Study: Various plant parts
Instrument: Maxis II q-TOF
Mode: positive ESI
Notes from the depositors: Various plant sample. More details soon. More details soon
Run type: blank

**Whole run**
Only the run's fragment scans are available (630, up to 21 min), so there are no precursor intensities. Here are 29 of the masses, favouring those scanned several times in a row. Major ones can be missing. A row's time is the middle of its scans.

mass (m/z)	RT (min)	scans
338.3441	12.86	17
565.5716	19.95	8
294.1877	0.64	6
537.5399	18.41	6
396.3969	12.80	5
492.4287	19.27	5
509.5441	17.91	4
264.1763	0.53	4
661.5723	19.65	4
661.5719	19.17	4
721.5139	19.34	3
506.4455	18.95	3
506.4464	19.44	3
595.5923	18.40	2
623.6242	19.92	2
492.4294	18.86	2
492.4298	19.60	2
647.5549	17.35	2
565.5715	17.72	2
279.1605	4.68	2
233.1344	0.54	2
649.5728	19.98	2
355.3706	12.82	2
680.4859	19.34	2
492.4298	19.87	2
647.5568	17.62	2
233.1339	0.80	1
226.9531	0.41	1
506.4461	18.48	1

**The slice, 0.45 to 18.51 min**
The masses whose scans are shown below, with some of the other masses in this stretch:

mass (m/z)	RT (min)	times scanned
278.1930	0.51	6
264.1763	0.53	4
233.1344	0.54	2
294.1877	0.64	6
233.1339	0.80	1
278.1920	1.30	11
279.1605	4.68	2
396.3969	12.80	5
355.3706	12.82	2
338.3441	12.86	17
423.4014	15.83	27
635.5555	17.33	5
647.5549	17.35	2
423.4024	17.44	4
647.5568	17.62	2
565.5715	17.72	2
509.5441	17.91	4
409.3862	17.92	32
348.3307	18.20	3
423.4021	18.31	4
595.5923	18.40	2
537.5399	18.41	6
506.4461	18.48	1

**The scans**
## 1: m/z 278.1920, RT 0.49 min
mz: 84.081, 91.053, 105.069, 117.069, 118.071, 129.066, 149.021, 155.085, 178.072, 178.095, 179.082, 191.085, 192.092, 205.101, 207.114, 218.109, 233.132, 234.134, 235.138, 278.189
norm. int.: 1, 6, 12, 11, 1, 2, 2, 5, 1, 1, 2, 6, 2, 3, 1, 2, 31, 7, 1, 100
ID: Best ion formula, uncertain: C20H24N+. This scan alone may not settle the call.
Annotated peaks:
  91.053 = C7H7+
  105.069 = C8H9+
  117.069 = C9H9+
  155.085 = C12H11+
  191.085 = C15H11+ loss of C5H13N
  205.101 = C16H13+ loss of C4H11N
  233.132 = C18H17+ loss of C2H7N
  278.189 = C20H24N+ precursor

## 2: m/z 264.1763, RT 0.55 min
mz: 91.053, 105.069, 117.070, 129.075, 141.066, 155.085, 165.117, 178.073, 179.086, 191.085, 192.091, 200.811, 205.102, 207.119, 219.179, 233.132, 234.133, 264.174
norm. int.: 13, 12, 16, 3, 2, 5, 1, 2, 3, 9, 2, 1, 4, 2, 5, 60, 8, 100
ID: The ion is C19H22N+. Likely class: Dibenzocycloheptenes.
Annotated peaks:
  91.053 = C7H7+
  105.069 = C8H9+
  117.070 = C9H9+
  155.085 = C12H11+
  179.086 = C14H11+ loss of C5H11N
  191.085 = C15H11+ loss of C4H11N
  205.102 = C16H13+ loss of C3H9N
  233.132 = C18H17+ loss of CH5N
  264.174 = C19H22N+ precursor

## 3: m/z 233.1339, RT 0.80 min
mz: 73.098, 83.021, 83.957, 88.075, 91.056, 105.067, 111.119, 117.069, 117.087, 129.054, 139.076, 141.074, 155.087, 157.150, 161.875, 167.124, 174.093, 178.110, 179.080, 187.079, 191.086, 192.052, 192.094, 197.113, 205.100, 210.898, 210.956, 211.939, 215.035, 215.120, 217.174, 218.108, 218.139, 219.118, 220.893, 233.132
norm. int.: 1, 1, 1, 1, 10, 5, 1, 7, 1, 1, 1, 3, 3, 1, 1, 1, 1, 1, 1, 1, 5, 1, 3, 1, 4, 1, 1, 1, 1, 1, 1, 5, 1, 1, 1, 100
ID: The ion is C18H17+.
Annotated peaks:
  91.056 = C7H7+
  117.069 = C9H9+
  155.087 = C12H11+ loss of C6H6
  191.086 = C15H11+ loss of C3H6
  205.100 = C16H13+ loss of C2H4
  219.118 = C17H15+ loss of CH2
  233.132 = C18H17+ precursor

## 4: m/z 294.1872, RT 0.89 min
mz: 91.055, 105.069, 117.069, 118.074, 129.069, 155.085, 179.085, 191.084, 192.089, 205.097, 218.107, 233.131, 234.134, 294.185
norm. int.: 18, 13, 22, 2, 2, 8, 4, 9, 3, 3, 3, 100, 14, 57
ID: The ion is C20H24NO+. Likely class: Dibenzocycloheptenes.
Annotated peaks:
  91.055 = C7H7+
  105.069 = C8H9+
  117.069 = C9H9+
  155.085 = C12H11+
  191.084 = C15H11+
  233.131 = C18H17+ loss of C2H7NO
  294.185 = C20H24NO+ precursor

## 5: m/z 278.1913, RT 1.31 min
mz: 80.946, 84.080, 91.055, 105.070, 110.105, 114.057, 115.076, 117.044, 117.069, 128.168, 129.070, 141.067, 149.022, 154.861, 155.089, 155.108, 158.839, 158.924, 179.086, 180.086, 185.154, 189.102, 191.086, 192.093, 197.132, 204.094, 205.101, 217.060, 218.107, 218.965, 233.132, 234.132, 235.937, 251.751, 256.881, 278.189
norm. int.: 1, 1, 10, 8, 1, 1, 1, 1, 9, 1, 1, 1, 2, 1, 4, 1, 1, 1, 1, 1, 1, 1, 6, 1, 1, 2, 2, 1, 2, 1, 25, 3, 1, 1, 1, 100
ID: Best ion formula, uncertain: C20H24N+. This scan alone may not settle the call.
Annotated peaks:
  84.080 = C5H10N+
  91.055 = C7H7+
  105.070 = C8H9+
  117.069 = C9H9+
  129.070 = C10H9+
  179.086 = C14H11+ loss of C6H13N
  191.086 = C15H11+ loss of C5H13N
  205.101 = C16H13+ loss of C4H11N
  233.132 = C18H17+ loss of C2H7N
  278.189 = C20H24N+ precursor

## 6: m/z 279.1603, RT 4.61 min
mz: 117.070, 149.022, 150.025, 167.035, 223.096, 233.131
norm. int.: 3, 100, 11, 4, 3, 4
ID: [M+H]+ of C16H22O4; a weak lead is Dibutyl phthalate, CCCCOC(=O)c1ccccc1C(=O)OCCCC or something close to it. Likely class: Benzene and substituted derivatives.
Annotated peaks:
  149.022 = C8H5O3+

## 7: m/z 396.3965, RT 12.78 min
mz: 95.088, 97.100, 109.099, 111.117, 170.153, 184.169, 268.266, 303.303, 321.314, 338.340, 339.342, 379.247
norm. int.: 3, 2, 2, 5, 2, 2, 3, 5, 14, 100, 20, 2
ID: Best ion formula, uncertain: C24H50N3O+. This ion alone may not settle the call.
Annotated peaks:
  111.117 = C8H15+
  303.303 = C22H39+
  321.314 = C22H41O+ loss of C2H9N3
  338.340 = C22H44NO+ loss of C2H6N2

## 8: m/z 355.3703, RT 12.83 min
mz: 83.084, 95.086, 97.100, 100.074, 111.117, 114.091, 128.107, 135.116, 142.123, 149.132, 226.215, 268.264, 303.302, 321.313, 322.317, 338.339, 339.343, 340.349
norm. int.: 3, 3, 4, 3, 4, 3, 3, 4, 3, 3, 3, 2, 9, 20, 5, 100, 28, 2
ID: Best ion formula, uncertain: C22H47N2O+.
Annotated peaks:
  97.100 = C7H13+
  338.339 = C22H44NO+ loss of NH3

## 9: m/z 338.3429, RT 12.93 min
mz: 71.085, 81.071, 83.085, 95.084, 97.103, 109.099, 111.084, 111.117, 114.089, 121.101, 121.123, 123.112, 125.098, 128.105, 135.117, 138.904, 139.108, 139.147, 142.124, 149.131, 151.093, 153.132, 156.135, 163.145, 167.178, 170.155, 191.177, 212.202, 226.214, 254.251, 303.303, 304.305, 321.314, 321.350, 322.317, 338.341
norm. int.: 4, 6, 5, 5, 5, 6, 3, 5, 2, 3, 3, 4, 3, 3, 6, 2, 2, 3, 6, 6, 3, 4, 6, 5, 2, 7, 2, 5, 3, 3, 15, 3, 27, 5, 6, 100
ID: A weak lead: FA 22:1 amide, C22H43NO, [M+H]+.
Annotated peaks:
  71.085 = C5H11+
  81.071 = C6H9+
  83.085 = C6H11+
  95.084 = C7H11+
  111.117 = C8H15+
  114.089 = C6H12NO+
  121.101 = C9H13+
  125.098 = C8H13O+
  128.105 = C7H14NO+
  135.117 = C10H15+
  139.147 = C10H19+
  142.124 = C8H16NO+
  149.131 = C11H17+
  167.178 = C12H23+
  170.155 = C10H20NO+
  212.202 = C13H26NO+
  226.214 = C14H28NO+
  303.303 = C22H39+ loss of H2O + NH3
  321.314 = C22H41O+ loss of NH3
  338.341 = C22H44NO+ precursor

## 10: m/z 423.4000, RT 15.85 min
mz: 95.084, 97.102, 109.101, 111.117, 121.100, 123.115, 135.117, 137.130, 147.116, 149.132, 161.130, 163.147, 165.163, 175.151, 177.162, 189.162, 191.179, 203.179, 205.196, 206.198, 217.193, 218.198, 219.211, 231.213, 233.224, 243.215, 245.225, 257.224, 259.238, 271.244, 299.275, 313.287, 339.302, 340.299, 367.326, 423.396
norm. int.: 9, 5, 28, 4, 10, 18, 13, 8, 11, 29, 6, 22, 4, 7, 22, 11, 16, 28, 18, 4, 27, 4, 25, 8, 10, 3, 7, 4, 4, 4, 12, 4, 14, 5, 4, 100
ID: Best ion formula, uncertain: C31H51+.
Annotated peaks:
  95.084 = C7H11+
  97.102 = C7H13+
  109.101 = C8H13+
  111.117 = C8H15+
  121.100 = C9H13+
  123.115 = C9H15+
  135.117 = C10H15+
  147.116 = C11H15+
  149.132 = C11H17+
  161.130 = C12H17+
  163.147 = C12H19+
  165.163 = C12H21+
  177.162 = C13H21+
  189.162 = C14H21+
  191.179 = C14H23+
  203.179 = C15H23+
  205.196 = C15H25+
  217.193 = C16H25+
  219.211 = C16H27+
  231.213 = C17H27+
  233.224 = C17H29+
  245.225 = C18H29+
  257.224 = C19H29+
  271.244 = C20H31+
  299.275 = C22H35+
  313.287 = C23H37+
  339.302 = C25H39+ loss of C6H12
  423.396 = C31H51+ precursor

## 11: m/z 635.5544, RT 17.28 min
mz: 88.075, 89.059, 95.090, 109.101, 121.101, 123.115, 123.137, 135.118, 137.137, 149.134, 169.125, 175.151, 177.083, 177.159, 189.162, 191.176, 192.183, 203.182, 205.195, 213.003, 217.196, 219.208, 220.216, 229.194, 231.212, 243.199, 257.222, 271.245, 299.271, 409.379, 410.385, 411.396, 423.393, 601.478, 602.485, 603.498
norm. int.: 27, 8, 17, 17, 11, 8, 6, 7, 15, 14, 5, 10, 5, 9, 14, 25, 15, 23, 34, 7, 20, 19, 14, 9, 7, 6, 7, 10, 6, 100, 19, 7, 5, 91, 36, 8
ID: By mass alone: 149.134 C11H17+, 135.118 C10H15+, 89.059 C4H9O2+, 88.075 C4H10NO+.

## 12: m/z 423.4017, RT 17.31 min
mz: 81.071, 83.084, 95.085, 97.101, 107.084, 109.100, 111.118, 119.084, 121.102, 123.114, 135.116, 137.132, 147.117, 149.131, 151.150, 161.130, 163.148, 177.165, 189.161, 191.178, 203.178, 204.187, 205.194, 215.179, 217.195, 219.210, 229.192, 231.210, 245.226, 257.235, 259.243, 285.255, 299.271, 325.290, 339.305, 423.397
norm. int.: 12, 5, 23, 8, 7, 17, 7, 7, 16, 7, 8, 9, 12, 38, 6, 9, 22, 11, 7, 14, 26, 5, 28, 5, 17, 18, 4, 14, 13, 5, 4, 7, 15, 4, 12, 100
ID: Best ion formula, uncertain: C31H51+.
Annotated peaks:
  81.071 = C6H9+
  83.084 = C6H11+
  95.085 = C7H11+
  97.101 = C7H13+
  107.084 = C8H11+
  109.100 = C8H13+
  111.118 = C8H15+
  119.084 = C9H11+
  121.102 = C9H13+
  135.116 = C10H15+
  137.132 = C10H17+
  147.117 = C11H15+
  149.131 = C11H17+
  161.130 = C12H17+
  163.148 = C12H19+
  177.165 = C13H21+
  191.178 = C14H23+
  203.178 = C15H23+
  205.194 = C15H25+
  215.179 = C16H23+
  217.195 = C16H25+
  219.210 = C16H27+
  231.210 = C17H27+
  245.226 = C18H29+
  259.243 = C19H31+
  285.255 = C21H33+
  299.271 = C22H35+
  325.290 = C24H37+ loss of C7H14
  339.305 = C25H39+ loss of C6H12
  423.397 = C31H51+ precursor

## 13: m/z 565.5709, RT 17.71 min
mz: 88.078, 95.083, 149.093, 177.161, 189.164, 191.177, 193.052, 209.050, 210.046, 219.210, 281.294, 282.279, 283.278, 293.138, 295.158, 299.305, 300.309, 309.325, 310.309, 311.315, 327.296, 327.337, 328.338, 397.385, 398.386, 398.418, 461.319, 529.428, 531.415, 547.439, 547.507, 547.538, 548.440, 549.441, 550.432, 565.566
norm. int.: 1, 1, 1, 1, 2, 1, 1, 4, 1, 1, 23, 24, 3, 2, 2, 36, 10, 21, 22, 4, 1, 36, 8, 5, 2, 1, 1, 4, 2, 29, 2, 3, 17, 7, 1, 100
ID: [M+H]+ of C36H72N2O2; a weak lead is N-[2-(hexadecanoylamino)ethyl]octadecanamide, CCCCCCCCCCCCCCCCCC(=O)NCCNC(=O)CCCCCCCCCCCCCCC or something close to it.
Structure candidates for C36H72N2O2 [M+H]+, most likely first:
  N-[2-(hexadecanoylamino)ethyl]octadecanamide, CCCCCCCCCCCCCCCCCC(=O)NCCNC(=O)CCCCCCCCCCCCCCC (44%)
  none of these (56%)
Annotated peaks:
  189.164 = C14H21+
  281.294 = C18H37N2+
  282.279 = C18H36NO+
  299.305 = C18H39N2O+
  309.325 = C20H41N2+
  310.309 = C20H40NO+
  327.337 = C20H43N2O+
  565.566 = C36H73N2O2+ precursor

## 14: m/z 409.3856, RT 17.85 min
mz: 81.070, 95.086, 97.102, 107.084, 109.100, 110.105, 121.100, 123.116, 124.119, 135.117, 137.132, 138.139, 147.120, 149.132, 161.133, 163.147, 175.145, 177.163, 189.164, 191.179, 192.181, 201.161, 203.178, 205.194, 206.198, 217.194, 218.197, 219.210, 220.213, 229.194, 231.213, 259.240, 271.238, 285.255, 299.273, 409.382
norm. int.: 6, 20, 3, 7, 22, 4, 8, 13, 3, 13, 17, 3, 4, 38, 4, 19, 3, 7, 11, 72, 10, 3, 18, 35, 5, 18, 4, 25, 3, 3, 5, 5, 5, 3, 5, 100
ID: The ion is C30H49+. Possibly formed in the source.
Annotated peaks:
  81.070 = C6H9+
  95.086 = C7H11+
  107.084 = C8H11+
  109.100 = C8H13+
  121.100 = C9H13+
  123.116 = C9H15+
  135.117 = C10H15+
  137.132 = C10H17+
  149.132 = C11H17+
  161.133 = C12H17+
  163.147 = C12H19+
  177.163 = C13H21+
  189.164 = C14H21+
  191.179 = C14H23+
  203.178 = C15H23+
  205.194 = C15H25+
  217.194 = C16H25+
  219.210 = C16H27+
  259.240 = C19H31+
  285.255 = C21H33+
  299.273 = C22H35+
  409.382 = C30H49+ precursor

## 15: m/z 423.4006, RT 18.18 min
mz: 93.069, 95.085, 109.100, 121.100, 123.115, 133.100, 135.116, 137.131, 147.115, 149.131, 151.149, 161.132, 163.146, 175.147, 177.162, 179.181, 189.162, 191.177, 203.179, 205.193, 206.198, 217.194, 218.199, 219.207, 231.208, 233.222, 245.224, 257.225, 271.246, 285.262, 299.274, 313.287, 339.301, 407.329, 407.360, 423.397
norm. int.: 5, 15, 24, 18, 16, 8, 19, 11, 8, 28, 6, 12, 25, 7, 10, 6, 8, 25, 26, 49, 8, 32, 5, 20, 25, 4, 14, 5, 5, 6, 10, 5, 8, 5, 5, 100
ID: Best ion formula, uncertain: C31H51+. This scan alone may not settle the call.
Annotated peaks:
  93.069 = C7H9+
  95.085 = C7H11+
  109.100 = C8H13+
  121.100 = C9H13+
  133.100 = C10H13+
  135.116 = C10H15+
  137.131 = C10H17+
  147.115 = C11H15+
  149.131 = C11H17+
  151.149 = C11H19+
  161.132 = C12H17+
  175.147 = C13H19+
  177.162 = C13H21+
  179.181 = C13H23+
  189.162 = C14H21+
  191.177 = C14H23+
  203.179 = C15H23+
  205.193 = C15H25+
  217.194 = C16H25+
  231.208 = C17H27+
  245.224 = C18H29+
  257.225 = C19H29+
  299.274 = C22H35+
  313.287 = C23H37+
  339.301 = C25H39+ loss of C6H12
  423.397 = C31H51+ precursor

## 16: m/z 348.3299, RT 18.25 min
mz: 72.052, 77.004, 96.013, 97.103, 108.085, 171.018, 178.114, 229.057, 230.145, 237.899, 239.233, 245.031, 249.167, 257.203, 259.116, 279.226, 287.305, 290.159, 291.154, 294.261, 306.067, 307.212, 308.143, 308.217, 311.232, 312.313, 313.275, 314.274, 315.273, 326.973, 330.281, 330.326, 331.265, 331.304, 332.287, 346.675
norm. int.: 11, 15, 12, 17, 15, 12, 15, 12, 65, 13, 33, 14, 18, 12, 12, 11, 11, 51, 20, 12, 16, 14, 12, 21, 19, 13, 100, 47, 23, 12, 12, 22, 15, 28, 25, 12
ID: Neutral losses: NH3 to 331.304.

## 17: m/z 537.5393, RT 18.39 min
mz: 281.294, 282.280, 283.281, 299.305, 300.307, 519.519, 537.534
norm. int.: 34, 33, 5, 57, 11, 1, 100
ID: [M+H]+ of C34H68N2O2; a weak lead is N-[2-(hexadecanoylamino)ethyl]hexadecanamide, CCCCCCCCCCCCCCCC(=O)NCCNC(=O)CCCCCCCCCCCCCCC or something close to it. Likely class: Fatty Acyls.
Annotated peaks:
  281.294 = C18H37N2+
  282.280 = C18H36NO+
  299.305 = C18H39N2O+
  537.534 = C34H69N2O2+ precursor

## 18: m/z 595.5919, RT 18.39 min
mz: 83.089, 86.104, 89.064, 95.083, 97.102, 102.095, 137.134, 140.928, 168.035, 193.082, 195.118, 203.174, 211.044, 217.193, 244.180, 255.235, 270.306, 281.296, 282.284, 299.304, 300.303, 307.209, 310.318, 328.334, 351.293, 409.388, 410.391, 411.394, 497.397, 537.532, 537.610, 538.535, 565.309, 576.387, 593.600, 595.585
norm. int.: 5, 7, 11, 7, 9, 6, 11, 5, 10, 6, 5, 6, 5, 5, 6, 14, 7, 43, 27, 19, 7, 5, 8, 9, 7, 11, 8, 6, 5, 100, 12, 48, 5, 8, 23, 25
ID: By mass alone: 137.134 C10H17+, 97.102 C7H13+. Ranked ion formulas (unconfirmed): C41H75N2+, score 0.10.

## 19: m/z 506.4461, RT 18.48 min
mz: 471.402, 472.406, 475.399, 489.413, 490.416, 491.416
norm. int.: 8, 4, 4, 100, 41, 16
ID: Ranked ion formulas (unconfirmed): C28H60NO6+, score 0.18.

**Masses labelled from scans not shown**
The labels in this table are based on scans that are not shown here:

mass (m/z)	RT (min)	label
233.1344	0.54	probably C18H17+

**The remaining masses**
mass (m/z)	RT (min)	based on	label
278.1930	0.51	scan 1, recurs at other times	tentatively C20H24N+ (perhaps background, or a peak's tail)
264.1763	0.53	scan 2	C19H22N+
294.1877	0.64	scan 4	C20H24NO+
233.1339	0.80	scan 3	C18H17+
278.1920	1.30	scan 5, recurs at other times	tentatively C20H24N+ (perhaps background, or a peak's tail)
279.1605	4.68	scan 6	tentatively Dibutyl phthalate or an isomer, C16H22O4 [M+H]+, usually a lab contaminant
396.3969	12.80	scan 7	tentatively C24H50N3O+
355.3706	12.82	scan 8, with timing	probably [M+NH4]+ of the molecule that gives 338.3441 (tentatively FA 22:1 amide), usually a lab contaminant
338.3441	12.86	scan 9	tentatively FA 22:1 amide, C22H43NO [M+H]+, usually a lab contaminant
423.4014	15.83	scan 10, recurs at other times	tentatively C31H51+ (perhaps background, or a peak's tail)
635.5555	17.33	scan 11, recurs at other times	not assigned (perhaps background, or a peak's tail)
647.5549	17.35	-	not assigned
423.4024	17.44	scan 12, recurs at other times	tentatively C31H51+ (perhaps background, or a peak's tail)
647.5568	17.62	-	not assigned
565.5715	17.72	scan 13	tentatively N-[2-(hexadecanoylamino)ethyl]octadecanamide or an isomer, C36H72N2O2 [M+H]+, usually a lab contaminant
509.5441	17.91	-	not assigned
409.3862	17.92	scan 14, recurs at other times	probably C30H49+ (perhaps background, or a peak's tail)
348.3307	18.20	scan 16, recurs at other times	not assigned (perhaps background, or a peak's tail)
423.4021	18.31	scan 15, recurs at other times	tentatively C31H51+ (perhaps background, or a peak's tail)
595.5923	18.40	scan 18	not assigned
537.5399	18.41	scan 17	tentatively N-[2-(hexadecanoylamino)ethyl]hexadecanamide or an isomer, C34H68N2O2 [M+H]+, usually a lab contaminant
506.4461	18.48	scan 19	not assigned

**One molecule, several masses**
- At 12.86 min, 2 masses probably come from one molecule, tentatively FA 22:1 amide (C22H43NO), usually a lab contaminant: 338.3441 [M+H]+ and 355.3706 [M+NH4]+.